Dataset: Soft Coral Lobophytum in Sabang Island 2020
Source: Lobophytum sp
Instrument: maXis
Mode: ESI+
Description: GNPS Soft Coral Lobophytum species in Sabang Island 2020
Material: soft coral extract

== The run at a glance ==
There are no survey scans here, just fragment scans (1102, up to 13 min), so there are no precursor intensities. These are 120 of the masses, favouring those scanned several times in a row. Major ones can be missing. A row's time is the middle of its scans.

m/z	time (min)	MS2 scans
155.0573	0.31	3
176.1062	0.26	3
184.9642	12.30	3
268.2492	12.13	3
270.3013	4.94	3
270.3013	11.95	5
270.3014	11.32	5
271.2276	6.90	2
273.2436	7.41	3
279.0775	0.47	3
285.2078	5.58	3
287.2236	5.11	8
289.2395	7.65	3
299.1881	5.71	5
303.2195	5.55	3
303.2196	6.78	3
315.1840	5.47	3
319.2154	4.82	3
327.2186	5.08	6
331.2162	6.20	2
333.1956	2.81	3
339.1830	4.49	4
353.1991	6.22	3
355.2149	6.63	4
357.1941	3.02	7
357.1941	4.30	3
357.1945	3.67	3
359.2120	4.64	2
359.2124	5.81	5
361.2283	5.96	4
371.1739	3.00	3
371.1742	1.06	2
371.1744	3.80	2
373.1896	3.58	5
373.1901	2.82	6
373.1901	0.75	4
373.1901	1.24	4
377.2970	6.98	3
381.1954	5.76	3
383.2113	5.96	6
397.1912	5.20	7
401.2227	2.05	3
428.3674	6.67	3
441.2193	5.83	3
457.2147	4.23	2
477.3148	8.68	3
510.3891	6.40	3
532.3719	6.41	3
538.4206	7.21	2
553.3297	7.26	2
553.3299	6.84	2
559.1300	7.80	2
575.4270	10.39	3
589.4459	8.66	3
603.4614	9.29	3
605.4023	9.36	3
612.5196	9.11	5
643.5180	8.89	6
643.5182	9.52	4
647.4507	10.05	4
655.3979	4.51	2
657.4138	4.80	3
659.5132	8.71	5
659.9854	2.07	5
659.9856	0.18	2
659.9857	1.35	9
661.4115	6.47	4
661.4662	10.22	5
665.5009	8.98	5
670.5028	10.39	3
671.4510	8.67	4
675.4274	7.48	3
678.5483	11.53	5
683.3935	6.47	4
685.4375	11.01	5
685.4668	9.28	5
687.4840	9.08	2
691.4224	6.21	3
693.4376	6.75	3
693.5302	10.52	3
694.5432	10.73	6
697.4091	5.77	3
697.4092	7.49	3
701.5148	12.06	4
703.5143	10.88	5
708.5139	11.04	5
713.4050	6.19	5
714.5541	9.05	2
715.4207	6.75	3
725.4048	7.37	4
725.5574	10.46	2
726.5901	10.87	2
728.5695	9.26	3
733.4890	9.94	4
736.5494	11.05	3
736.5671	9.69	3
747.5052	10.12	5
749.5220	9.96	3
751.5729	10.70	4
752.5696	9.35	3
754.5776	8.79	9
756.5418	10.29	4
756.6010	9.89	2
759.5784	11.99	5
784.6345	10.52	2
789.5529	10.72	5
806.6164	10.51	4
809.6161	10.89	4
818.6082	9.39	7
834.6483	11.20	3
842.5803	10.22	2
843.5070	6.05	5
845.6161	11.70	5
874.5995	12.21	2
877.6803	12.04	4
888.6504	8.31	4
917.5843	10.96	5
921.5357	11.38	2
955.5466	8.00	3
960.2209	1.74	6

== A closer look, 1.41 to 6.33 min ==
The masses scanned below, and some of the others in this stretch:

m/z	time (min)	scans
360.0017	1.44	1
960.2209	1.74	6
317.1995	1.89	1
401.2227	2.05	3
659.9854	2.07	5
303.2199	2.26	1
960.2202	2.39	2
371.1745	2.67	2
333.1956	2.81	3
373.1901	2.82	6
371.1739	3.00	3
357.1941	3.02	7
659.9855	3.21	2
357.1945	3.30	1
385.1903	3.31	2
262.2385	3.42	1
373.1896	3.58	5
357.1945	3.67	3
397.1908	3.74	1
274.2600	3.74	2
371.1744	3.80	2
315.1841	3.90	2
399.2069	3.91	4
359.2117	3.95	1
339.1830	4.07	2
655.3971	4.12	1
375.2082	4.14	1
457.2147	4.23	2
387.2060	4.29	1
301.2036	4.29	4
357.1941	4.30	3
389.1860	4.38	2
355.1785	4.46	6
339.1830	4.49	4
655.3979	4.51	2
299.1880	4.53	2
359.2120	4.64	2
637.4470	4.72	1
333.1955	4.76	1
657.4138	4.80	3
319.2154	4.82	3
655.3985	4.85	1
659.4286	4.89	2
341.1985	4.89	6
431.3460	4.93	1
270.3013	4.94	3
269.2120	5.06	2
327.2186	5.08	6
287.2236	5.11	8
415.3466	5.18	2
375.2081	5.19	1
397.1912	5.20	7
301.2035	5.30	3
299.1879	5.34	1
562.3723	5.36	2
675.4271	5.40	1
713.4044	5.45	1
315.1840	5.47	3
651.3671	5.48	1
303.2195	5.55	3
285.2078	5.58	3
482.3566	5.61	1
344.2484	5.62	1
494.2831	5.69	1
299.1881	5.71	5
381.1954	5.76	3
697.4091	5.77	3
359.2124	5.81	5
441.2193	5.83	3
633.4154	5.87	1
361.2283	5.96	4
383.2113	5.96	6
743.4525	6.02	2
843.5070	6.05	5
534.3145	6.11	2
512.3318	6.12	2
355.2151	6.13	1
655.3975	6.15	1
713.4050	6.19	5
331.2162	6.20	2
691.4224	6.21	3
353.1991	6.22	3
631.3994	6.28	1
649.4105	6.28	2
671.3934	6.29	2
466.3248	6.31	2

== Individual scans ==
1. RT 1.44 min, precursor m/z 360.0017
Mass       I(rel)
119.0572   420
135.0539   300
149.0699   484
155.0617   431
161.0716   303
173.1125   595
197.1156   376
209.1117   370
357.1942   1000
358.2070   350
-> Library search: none. No confident formula.

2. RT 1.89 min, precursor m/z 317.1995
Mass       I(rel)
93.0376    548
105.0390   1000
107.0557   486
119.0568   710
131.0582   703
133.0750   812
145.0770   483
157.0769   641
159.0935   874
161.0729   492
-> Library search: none. No confident formula.

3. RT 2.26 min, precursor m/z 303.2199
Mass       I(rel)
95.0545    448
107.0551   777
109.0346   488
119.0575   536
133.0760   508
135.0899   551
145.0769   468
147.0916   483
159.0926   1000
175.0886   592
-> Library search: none. No confident formula. Low-mass fragments fit 133.0760 C8H9N2+.

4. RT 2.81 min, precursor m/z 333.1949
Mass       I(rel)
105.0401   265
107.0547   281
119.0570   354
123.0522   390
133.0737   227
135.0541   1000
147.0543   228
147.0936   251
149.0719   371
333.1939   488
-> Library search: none. No confident formula.

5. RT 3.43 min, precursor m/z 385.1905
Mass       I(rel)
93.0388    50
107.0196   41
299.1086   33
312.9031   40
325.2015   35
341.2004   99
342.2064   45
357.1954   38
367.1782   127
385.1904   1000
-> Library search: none. No confident formula. Neutral losses: H2O to 367.1782, CO to 357.1954, CO2 to 341.2004.

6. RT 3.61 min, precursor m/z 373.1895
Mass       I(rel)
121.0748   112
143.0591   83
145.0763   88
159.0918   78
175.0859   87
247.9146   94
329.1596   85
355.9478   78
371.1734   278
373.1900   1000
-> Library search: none. No confident formula. Low-mass fragments fit 159.0918 C10H11N2+, 145.0763 C9H9N2+.

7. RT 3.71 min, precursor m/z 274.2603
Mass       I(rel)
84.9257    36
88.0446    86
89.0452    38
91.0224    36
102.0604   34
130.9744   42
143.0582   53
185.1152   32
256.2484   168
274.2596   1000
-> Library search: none. No confident formula. Neutral losses: H2O to 256.2484.

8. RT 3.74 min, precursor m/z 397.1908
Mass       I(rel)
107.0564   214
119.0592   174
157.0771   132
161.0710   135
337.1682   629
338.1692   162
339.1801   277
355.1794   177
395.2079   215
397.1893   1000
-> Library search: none. No confident formula. Neutral losses: C2H2O to 355.1794, C2H4O2 to 337.1682.

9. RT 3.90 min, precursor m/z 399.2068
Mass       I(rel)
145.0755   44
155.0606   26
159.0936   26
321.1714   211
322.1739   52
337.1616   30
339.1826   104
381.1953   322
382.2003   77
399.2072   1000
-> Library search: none. No confident formula. Neutral losses: H2O to 381.1953. Low-mass fragments fit 155.0606 C10H7N2+.

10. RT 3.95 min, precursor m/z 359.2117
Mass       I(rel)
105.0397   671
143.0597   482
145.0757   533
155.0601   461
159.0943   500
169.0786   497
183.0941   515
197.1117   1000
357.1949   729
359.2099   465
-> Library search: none. No confident formula. Low-mass fragments fit 145.0757 C9H9N2+.

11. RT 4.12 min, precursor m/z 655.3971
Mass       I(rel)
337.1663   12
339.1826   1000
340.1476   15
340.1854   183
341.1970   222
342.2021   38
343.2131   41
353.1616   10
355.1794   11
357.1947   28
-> Ion formula probably C40H56NaO6+.

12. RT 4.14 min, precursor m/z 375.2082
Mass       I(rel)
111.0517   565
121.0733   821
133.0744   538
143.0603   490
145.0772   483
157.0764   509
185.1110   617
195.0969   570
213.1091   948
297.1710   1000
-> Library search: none. No confident formula. Low-mass fragments fit 157.0764 C10H9N2+, 143.0603 C9H7N2+.

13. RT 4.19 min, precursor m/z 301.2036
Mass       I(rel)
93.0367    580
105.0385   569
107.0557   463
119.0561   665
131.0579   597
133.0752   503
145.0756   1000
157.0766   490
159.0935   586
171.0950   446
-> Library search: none. No confident formula. Low-mass fragments fit 145.0756 C9H9N2+.

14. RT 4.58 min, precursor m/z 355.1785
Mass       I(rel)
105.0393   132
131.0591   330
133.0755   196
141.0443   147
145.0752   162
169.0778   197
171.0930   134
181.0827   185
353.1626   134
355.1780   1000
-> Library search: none. No confident formula. Low-mass fragments fit 141.0443 C9H5N2+.

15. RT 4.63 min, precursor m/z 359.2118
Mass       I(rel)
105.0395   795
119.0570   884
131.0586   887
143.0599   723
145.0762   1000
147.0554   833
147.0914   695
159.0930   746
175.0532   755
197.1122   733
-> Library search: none. No confident formula. Low-mass fragments fit 147.0914 C9H11N2+, 145.0762 C9H9N2+, 143.0599 C9H7N2+.

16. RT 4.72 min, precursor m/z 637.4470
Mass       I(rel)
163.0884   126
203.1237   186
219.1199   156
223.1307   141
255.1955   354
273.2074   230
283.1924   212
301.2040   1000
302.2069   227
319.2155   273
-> Ion formula probably C40H61O6+. Some main peaks are unassigned, so the spectrum may be mixed.

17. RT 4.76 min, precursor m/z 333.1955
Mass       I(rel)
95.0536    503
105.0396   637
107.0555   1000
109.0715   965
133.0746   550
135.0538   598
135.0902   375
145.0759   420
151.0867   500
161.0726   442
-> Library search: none. No confident formula. Low-mass fragments fit 151.0867 C8H11N2O+, 145.0759 C9H9N2+.

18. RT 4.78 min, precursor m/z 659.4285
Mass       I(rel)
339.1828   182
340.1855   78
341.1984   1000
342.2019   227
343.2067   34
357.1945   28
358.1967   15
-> Ion formula probably C40H60NaO6+. Another ion of the same compound would help confirm this.

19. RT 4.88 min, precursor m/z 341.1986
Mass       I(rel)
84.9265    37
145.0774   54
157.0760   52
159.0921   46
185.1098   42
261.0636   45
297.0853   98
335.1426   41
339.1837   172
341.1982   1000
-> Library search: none. No confident formula. Low-mass fragments fit 159.0921 C10H11N2+, 157.0760 C10H9N2+.

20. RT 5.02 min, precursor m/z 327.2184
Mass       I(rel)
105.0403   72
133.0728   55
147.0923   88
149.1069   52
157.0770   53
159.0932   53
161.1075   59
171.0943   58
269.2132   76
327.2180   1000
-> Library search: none. No confident formula. Low-mass fragments fit 161.1075 C10H13N2+, 149.1069 C9H13N2+.

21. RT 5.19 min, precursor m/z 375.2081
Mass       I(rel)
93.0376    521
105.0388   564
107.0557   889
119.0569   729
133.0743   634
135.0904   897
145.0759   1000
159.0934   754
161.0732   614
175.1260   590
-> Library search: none. No confident formula. Low-mass fragments fit 145.0759 C9H9N2+.

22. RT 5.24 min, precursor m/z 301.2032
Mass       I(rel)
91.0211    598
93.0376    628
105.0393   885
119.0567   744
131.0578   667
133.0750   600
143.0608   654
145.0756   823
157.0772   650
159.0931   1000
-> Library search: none. No confident formula. Low-mass fragments fit 145.0756 C9H9N2+, 143.0608 C9H7N2+.

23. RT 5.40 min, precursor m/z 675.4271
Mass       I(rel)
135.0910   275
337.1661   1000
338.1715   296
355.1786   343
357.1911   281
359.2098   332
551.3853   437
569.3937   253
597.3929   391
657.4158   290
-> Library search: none. No confident formula. Neutral losses: H2O to 657.4158.

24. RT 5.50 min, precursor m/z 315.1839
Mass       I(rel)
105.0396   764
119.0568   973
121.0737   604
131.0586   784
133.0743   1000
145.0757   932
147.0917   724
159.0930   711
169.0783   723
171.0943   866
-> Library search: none. No confident formula. Low-mass fragments fit 147.0917 C9H11N2+, 145.0757 C9H9N2+.

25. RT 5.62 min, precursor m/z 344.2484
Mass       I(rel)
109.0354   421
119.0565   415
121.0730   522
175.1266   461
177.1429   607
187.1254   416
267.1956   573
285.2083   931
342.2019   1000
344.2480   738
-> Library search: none. No confident formula.

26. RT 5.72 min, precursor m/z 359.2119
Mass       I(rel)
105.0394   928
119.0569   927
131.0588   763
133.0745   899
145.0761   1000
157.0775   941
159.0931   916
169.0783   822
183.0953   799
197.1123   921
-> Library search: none. No confident formula. Low-mass fragments fit 145.0761 C9H9N2+.

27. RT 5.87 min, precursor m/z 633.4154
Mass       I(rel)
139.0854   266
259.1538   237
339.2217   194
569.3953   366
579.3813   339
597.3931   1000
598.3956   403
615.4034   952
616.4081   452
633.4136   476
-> Composition C40H57O6+; not identified further. Another ion of the same compound would help confirm this.

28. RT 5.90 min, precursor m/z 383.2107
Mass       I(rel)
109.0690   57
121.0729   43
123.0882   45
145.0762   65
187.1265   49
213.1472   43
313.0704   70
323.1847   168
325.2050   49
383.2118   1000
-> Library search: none. No confident formula. Low-mass fragments fit 145.0762 C9H9N2+.

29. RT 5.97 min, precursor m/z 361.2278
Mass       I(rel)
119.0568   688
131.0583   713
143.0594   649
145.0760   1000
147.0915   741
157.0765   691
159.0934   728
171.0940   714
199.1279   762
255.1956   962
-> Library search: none. No confident formula. Low-mass fragments fit 157.0765 C10H9N2+, 147.0915 C9H11N2+, 145.0760 C9H9N2+.

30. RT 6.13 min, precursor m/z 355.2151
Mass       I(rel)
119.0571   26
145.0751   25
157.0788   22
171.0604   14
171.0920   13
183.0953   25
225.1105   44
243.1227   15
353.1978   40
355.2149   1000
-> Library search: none. No confident formula. Low-mass fragments fit 171.0920 C11H11N2+.

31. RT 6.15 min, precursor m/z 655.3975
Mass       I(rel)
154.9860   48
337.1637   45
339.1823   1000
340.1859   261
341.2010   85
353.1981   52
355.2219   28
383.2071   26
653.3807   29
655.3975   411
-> Composition C40H56NaO6+; not identified further.

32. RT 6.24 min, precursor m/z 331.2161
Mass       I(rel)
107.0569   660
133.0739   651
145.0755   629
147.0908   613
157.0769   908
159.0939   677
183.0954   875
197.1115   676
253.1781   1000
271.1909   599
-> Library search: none. No confident formula.

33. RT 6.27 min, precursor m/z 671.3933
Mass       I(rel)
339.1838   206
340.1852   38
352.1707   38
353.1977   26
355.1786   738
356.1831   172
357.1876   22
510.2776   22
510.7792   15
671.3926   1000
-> Ion formula probably C40H56NaO7+. Another ion of the same compound would help confirm this.

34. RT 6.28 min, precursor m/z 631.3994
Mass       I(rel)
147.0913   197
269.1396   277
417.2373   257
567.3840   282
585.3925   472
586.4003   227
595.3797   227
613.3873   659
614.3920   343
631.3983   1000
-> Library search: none. No confident formula. Neutral losses: H2O to 613.3873, CH2O2 to 585.3925. Low-mass fragments fit 147.0913 C9H11N2+.

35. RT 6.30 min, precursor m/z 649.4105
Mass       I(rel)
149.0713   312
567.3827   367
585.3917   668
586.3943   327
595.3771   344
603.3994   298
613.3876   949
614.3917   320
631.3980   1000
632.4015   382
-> Ion formula probably C40H57O7+.

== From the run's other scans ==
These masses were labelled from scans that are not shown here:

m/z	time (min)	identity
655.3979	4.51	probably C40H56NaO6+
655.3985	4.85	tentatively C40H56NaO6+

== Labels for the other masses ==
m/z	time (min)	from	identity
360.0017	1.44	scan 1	no label
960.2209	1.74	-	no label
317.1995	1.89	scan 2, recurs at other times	no label (perhaps background, or a peak's tail)
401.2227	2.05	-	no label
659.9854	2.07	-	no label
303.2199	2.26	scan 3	no label
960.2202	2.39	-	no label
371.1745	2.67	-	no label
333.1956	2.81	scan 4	no label
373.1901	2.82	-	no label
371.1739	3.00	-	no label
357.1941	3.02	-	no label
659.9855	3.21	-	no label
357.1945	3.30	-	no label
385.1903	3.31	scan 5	no label
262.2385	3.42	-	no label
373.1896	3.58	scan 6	no label
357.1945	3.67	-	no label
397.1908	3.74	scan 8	no label
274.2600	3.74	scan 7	no label
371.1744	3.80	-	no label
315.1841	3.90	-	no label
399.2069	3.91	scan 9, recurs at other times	no label (perhaps background, or a peak's tail)
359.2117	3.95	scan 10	no label
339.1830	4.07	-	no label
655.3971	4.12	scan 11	tentatively C40H56NaO6+
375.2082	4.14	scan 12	no label
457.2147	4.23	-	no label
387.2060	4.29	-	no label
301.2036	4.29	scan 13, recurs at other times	no label (perhaps background, or a peak's tail)
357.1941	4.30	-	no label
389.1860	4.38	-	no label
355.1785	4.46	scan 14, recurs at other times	no label (perhaps background, or a peak's tail)
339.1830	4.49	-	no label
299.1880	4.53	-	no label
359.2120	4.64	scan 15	no label
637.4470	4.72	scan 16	tentatively C40H61O6+ (the spectrum may be mixed)
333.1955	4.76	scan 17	no label
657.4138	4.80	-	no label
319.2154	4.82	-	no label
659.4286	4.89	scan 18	tentatively C40H60NaO6+
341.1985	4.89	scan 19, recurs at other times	no label (perhaps background, or a peak's tail)
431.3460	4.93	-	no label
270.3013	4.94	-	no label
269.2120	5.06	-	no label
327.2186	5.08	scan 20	no label
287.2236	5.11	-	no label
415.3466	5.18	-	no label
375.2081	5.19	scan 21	no label
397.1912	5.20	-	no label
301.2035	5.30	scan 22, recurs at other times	no label (perhaps background, or a peak's tail)
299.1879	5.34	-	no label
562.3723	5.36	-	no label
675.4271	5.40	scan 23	no label
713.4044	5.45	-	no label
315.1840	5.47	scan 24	no label
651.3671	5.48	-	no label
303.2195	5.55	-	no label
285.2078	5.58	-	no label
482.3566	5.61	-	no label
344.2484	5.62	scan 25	no label
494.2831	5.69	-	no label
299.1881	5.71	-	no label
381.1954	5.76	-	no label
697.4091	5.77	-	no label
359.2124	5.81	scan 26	no label
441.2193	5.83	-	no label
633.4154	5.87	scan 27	probably C40H57O6+
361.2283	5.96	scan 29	no label
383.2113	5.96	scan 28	no label
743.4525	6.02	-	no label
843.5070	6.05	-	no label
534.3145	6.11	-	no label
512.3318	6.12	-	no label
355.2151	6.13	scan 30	no label
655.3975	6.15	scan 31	probably C40H56NaO6+
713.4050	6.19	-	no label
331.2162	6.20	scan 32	no label
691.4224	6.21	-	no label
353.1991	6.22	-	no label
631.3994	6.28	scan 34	no label
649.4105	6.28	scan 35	tentatively C40H57O7+
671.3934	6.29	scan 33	tentatively C40H56NaO7+
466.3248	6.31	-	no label